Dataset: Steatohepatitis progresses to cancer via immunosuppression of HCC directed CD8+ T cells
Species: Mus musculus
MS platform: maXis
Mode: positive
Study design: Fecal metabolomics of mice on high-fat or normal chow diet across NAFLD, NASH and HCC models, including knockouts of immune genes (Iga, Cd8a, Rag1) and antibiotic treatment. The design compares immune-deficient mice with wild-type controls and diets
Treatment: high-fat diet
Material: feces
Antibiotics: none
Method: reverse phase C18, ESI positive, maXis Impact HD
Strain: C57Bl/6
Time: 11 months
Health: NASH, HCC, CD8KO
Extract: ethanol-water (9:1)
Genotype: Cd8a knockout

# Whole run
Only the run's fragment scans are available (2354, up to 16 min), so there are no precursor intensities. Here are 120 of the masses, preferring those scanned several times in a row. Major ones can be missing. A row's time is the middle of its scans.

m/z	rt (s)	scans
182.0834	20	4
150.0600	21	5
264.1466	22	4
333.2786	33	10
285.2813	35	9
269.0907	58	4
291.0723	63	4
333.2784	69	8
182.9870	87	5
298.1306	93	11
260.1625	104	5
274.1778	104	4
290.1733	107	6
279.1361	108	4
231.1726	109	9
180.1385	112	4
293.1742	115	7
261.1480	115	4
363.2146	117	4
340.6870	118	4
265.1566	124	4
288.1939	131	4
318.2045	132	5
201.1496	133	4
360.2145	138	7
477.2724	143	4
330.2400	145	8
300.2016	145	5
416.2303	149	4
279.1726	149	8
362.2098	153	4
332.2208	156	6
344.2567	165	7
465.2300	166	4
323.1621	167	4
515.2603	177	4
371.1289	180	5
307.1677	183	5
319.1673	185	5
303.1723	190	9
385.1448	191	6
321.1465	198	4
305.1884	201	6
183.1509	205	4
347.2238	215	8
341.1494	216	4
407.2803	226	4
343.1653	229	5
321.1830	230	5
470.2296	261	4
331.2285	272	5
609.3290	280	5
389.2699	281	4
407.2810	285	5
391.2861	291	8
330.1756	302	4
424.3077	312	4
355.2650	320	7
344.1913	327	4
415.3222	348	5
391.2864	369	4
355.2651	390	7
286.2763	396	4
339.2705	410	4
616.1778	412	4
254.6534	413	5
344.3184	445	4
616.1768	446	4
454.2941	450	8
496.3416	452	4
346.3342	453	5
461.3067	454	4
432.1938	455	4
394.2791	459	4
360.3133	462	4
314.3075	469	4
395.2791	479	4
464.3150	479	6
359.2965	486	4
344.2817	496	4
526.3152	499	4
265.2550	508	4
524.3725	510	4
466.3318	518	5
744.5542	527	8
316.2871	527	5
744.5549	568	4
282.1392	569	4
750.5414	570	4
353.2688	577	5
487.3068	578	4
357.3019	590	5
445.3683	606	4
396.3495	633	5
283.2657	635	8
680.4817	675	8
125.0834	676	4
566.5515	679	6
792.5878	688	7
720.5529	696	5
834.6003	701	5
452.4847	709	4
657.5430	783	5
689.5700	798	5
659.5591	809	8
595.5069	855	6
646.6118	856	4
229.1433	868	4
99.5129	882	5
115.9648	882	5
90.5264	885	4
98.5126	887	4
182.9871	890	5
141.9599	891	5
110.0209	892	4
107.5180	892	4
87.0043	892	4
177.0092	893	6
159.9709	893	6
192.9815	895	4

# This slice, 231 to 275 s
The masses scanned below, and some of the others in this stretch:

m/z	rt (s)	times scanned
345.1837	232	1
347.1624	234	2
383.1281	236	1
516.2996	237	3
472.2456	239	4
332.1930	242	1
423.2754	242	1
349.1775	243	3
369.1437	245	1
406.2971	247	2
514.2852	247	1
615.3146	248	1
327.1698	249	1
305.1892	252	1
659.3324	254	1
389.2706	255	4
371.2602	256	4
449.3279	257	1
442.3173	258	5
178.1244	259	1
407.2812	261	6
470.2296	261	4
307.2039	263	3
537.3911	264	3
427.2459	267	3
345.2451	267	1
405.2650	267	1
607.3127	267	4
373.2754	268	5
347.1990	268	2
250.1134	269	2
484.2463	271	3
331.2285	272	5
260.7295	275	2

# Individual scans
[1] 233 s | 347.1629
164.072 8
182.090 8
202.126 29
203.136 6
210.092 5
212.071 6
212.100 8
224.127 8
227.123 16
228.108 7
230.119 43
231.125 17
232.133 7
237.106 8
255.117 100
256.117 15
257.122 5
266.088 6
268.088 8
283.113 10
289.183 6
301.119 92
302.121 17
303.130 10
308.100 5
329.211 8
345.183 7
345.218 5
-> Ion formula probably C18H23N2O5+. This spectrum alone may not be enough to confirm it.

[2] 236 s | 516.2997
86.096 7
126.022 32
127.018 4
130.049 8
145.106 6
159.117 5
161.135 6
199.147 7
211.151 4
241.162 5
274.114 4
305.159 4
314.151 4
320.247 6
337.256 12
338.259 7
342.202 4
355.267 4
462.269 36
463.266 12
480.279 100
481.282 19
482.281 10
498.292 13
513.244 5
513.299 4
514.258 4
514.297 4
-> Level 3: C26H45NO7S | [M+H]+ | taurohyocholic acid or isomer | CC(CCC(=O)NCCS(=O)(=O)O)C1CCC2C3C(O)C(O)C4CC(O)CCC4(C)C3CCC12C. Belongs to Steroids and steroid derivatives.
Annotated peaks: m/z 126.022 C2H8NO3S+ | m/z 462.269 C26H40NO4S+ (loss of 3 H2O) | m/z 480.279 C26H42NO5S+ (loss of 2 H2O) | m/z 498.292 C26H44NO6S+ (loss of H2O)

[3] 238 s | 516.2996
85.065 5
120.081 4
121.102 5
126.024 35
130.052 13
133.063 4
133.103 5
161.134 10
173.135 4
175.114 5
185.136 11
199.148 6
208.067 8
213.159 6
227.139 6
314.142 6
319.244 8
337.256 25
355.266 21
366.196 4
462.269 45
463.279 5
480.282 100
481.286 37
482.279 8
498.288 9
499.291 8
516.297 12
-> Tentative: taurohyocholic acid (C26H45NO7S, [M+H]+), CC(CCC(=O)NCCS(=O)(=O)O)C1CCC2C3C(O)C(O)C4CC(O)CCC4(C)C3CCC12C, or a close isomer. Class: Steroids and steroid derivatives.
Annotated peaks: m/z 126.024 C2H8NO3S+ | m/z 462.269 C26H40NO4S+ (loss of 3 H2O) | m/z 480.282 C26H42NO5S+ (loss of 2 H2O) | m/z 498.288 C26H44NO6S+ (loss of H2O) | m/z 516.297 C26H46NO7S+ (precursor)

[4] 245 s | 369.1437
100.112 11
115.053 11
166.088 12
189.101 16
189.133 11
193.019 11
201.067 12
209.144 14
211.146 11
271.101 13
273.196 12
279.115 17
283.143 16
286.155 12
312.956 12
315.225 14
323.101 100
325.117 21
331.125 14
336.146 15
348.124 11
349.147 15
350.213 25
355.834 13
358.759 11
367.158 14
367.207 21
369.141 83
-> Neutral losses: C2H6O to 323.101, C3H2O3 to 283.143. Small ions: 100.112 C6H14N+.

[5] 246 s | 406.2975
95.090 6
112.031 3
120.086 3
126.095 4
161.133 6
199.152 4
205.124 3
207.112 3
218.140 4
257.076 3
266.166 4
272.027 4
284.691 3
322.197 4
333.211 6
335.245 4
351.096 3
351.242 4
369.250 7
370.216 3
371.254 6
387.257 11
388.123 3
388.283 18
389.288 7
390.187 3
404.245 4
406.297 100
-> Composition C24H40NO4+; not identified further. This scan alone may not settle the call.

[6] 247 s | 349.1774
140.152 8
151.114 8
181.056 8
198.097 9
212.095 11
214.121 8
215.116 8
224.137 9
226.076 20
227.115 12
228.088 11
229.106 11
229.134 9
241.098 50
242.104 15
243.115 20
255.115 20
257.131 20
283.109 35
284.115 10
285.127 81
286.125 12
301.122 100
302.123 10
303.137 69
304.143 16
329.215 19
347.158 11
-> Ion formula probably C18H25N2O5+. Much of the strong signal is not assigned to this ion.

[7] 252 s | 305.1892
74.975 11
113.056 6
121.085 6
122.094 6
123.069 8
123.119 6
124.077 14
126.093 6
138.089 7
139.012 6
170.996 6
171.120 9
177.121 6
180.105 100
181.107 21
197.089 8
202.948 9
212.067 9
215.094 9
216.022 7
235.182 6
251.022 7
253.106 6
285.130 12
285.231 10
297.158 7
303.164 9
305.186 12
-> Ion formula probably C17H25N2O3+. This scan alone may not settle the call. Much of the strong signal is not assigned to this ion.

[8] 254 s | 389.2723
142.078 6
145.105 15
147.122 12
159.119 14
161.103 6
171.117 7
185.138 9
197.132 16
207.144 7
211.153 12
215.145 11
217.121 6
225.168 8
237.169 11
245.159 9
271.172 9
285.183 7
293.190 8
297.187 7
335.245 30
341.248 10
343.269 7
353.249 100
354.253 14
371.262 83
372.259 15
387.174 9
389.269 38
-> Ion formula probably C24H37O4+.

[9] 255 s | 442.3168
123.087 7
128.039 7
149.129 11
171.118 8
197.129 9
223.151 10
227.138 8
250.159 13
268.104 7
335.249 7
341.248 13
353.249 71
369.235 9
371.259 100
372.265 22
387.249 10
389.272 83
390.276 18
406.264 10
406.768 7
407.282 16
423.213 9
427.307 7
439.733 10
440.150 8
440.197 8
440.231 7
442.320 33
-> Ion formula probably C24H44NO6+. (p = 0.59).
Annotated peaks: m/z 171.118 C13H15+ | m/z 341.248 C23H33O2+ | m/z 353.249 C24H33O2+ | m/z 371.259 C24H35O3+ | m/z 389.272 C24H37O4+ (loss of 2 H2O + NH3) | m/z 407.282 C24H39O5+ (loss of H2O + NH3) | m/z 442.320 C24H44NO6+ (precursor)
Structure candidates for C24H40O6 [M+NH4]+, most likely first: 0.14 CC(CCC(=O)O)C1CCC2C3C(O)CC4CCC(O)C(O)C4(C)C3CC(O)C12C | 0.10 CC(CCC(=O)O)C1CCC2C3C(O)C(O)C4CC(O)CCC4(C)C3CC(O)C12C | 0.04 CC(CCC(=O)O)C1CCC2C3C(O)CC4(O)CC(O)CCC4(C)C3CC(O)C12C | 0.72 something else

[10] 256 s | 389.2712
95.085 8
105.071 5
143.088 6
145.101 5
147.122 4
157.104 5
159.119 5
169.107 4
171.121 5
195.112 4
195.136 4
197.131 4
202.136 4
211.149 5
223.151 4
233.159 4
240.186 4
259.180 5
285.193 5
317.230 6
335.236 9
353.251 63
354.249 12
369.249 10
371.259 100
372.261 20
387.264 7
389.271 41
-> Composition C24H37O4+; not identified further. This scan alone may not settle the call. (p = 0.96).
Annotated peaks: m/z 95.085 C7H11+ | m/z 105.071 C8H9+ | m/z 145.101 C11H13+ | m/z 195.136 C12H19O2+ (loss of C12H18O2) | m/z 211.149 C16H19+ (loss of C8H18O4) | m/z 335.236 C24H31O+ (loss of 3 H2O) | m/z 371.259 C24H35O3+ (loss of H2O) | m/z 389.271 C24H37O4+ (precursor)
Structure candidates for C24H36O4 [M+H]+, most likely first: 0.16 3,12-Diketocholanic acid, CC(CCC(=O)O)C1CCC2C3CCC4CC(=O)CCC4(C)C3CC(=O)C12C | 0.07 3beta-Hydroxy-11-oxo-5beta-chol-8-en-24-oic Acid, CC(CCC(=O)O)C1CCC2C3=C(C(=O)CC21C)C1(C)CCC(O)CC1CC3 | 0.04 3beta-Hydroxy-7-oxochol-5-en-24-oic Acid, CC(CCC(=O)O)C1CCC2C3C(=O)C=C4CC(O)CCC4(C)C3CCC12C | 0.03 3,11-Dioxo-5beta-cholan-24-oic Acid, CC(CCC(=O)O)C1CCC2C3CCC4CC(=O)CCC4(C)C3C(=O)CC12C | 0.70 something else

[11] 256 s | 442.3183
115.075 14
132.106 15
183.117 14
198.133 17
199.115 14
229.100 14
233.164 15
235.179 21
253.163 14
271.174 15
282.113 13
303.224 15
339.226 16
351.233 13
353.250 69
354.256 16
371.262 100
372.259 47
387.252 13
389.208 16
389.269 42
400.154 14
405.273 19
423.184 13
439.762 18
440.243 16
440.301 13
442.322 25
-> Composition C24H44NO6+; not identified further. This scan alone may not settle the call. Much of the strong signal is not assigned to this ion.

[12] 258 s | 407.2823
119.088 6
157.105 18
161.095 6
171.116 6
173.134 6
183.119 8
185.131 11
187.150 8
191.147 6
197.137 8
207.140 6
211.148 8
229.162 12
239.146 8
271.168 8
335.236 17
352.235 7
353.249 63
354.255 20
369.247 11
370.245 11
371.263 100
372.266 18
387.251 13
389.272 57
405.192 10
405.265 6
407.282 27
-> Composition C24H39O5+; not identified further. This scan alone may not settle the call.

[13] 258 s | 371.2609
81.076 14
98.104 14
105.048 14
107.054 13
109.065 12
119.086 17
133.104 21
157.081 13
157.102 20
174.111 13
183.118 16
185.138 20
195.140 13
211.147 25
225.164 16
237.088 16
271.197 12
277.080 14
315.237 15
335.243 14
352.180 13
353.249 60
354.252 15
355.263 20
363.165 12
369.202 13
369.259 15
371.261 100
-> Composition C24H35O3+; not identified further. This scan alone may not settle the call.

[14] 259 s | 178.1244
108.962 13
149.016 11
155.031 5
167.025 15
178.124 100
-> Composition C11H16NO+; not identified further. This scan alone may not settle the call.

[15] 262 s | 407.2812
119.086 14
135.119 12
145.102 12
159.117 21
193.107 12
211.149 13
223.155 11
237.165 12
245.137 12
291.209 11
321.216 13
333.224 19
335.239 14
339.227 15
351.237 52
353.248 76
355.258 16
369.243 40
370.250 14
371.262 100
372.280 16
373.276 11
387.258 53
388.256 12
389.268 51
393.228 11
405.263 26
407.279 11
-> Ion C24H39O5+, likely [M+H]+ of C24H38O5; structure open. (p = 0.82).
Annotated peaks: m/z 119.086 C9H11+ | m/z 145.102 C11H13+ | m/z 159.117 C12H15+ | m/z 193.107 C8H17O5+ | m/z 211.149 C16H19+ | m/z 223.155 C10H23O5+ (loss of C14H16) | m/z 245.137 C12H21O5+ (loss of C12H18) | m/z 291.209 C22H27+ | m/z 335.239 C24H31O+ | m/z 353.248 C24H33O2+ (loss of 3 H2O) | m/z 371.262 C24H35O3+ (loss of 2 H2O) | m/z 389.268 C24H37O4+ (loss of H2O) | m/z 407.279 C24H39O5+ (precursor)

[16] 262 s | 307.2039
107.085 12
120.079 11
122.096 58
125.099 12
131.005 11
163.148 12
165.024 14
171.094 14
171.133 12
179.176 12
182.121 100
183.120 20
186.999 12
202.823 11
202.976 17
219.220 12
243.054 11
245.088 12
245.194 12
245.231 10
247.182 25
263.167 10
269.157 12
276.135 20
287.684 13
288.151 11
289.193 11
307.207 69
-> Neutral losses: H2O to 289.193, C2H4O2 to 247.182.

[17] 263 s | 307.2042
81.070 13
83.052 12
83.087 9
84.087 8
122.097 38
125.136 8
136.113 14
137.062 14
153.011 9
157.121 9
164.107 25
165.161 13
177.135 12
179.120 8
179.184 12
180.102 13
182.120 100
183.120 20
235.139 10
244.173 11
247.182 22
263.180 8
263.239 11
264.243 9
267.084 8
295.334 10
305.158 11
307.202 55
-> Ion formula probably C17H27N2O3+. This scan alone may not settle the call. Much of the strong signal is not assigned to this ion.

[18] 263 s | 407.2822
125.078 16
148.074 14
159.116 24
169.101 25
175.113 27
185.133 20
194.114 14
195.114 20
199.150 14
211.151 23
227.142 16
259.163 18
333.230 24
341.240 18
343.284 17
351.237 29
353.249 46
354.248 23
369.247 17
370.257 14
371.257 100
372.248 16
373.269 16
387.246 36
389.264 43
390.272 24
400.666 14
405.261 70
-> Ion formula probably C24H39O5+. Much of the strong signal is not assigned to this ion.

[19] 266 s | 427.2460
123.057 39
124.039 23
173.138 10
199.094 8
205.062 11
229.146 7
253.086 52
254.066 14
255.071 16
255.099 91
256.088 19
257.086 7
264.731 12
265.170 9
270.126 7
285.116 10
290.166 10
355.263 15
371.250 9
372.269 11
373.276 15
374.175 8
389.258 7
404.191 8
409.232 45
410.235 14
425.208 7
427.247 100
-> Composition C24H36NaO5+; not identified further. This ion alone may not settle the call. (p = 0.93).
Annotated peaks: m/z 229.146 C12H21O4+ (loss of C12H15NaO) | m/z 253.086 C14H14NaO3+ (loss of C10H22O2) | m/z 255.099 C14H16NaO3+ (loss of C10H20O2) | m/z 409.232 C24H34NaO4+ (loss of H2O) | m/z 427.247 C24H36NaO5+ (precursor)

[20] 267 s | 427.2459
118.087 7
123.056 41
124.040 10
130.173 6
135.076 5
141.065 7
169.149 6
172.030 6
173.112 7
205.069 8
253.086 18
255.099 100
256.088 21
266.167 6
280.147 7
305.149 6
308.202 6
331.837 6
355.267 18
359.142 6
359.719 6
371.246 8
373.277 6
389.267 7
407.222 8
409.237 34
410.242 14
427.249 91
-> Composition C24H36NaO5+; not identified further. This ion alone may not settle the call. (p = 0.95).
Annotated peaks: m/z 255.099 C14H16NaO3+ (loss of C10H20O2) | m/z 409.237 C24H34NaO4+ (loss of H2O) | m/z 427.249 C24H36NaO5+ (precursor)

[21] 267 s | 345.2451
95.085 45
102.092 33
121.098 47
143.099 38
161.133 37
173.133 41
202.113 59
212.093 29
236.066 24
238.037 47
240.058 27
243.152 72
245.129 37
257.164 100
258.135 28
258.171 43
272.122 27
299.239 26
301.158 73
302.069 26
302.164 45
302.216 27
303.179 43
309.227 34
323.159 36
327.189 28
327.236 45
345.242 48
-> Composition C22H33O3+; not identified further. This scan alone may not settle the call. Much of the strong signal is not assigned to this ion.

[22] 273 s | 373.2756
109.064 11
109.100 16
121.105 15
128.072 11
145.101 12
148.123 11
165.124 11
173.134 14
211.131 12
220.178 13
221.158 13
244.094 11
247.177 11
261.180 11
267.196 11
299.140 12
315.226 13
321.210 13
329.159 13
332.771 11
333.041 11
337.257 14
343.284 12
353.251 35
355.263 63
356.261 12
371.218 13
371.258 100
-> Neutral losses: H2O to 355.263, 2 H2O to 337.257. Small ions: 145.101 C11H13+.

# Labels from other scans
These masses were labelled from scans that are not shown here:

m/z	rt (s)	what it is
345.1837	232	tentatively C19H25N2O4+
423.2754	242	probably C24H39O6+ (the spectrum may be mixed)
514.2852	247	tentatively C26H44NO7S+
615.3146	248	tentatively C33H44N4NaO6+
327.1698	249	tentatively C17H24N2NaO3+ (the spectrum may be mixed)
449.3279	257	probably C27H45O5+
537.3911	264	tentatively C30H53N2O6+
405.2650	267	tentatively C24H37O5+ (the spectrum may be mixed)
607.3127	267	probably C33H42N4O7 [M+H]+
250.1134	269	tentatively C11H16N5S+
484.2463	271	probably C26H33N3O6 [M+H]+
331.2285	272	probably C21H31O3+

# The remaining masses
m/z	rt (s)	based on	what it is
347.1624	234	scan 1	tentatively C18H23N2O5+
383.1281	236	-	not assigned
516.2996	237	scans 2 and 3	tentatively taurohyocholic acid or an isomer, C26H45NO7S [M+H]+
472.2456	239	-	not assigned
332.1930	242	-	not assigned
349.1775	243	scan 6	tentatively C18H25N2O5+ (the spectrum may be mixed)
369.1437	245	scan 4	not assigned
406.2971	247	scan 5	probably C24H40NO4+
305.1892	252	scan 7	tentatively C17H25N2O3+ (the spectrum may be mixed)
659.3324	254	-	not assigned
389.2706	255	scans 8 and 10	tentatively C24H37O4+
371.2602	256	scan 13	probably C24H35O3+
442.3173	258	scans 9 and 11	tentatively C24H44NO6+
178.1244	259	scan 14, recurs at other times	probably C11H16NO+ (perhaps background, or a peak's tail)
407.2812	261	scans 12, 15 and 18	probably C24H38O5 [M+H]+
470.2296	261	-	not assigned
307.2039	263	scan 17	tentatively C17H27N2O3+ (the spectrum may be mixed)
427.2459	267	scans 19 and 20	probably C24H36NaO5+
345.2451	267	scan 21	probably C22H33O3+ (the spectrum may be mixed)
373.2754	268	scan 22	not assigned
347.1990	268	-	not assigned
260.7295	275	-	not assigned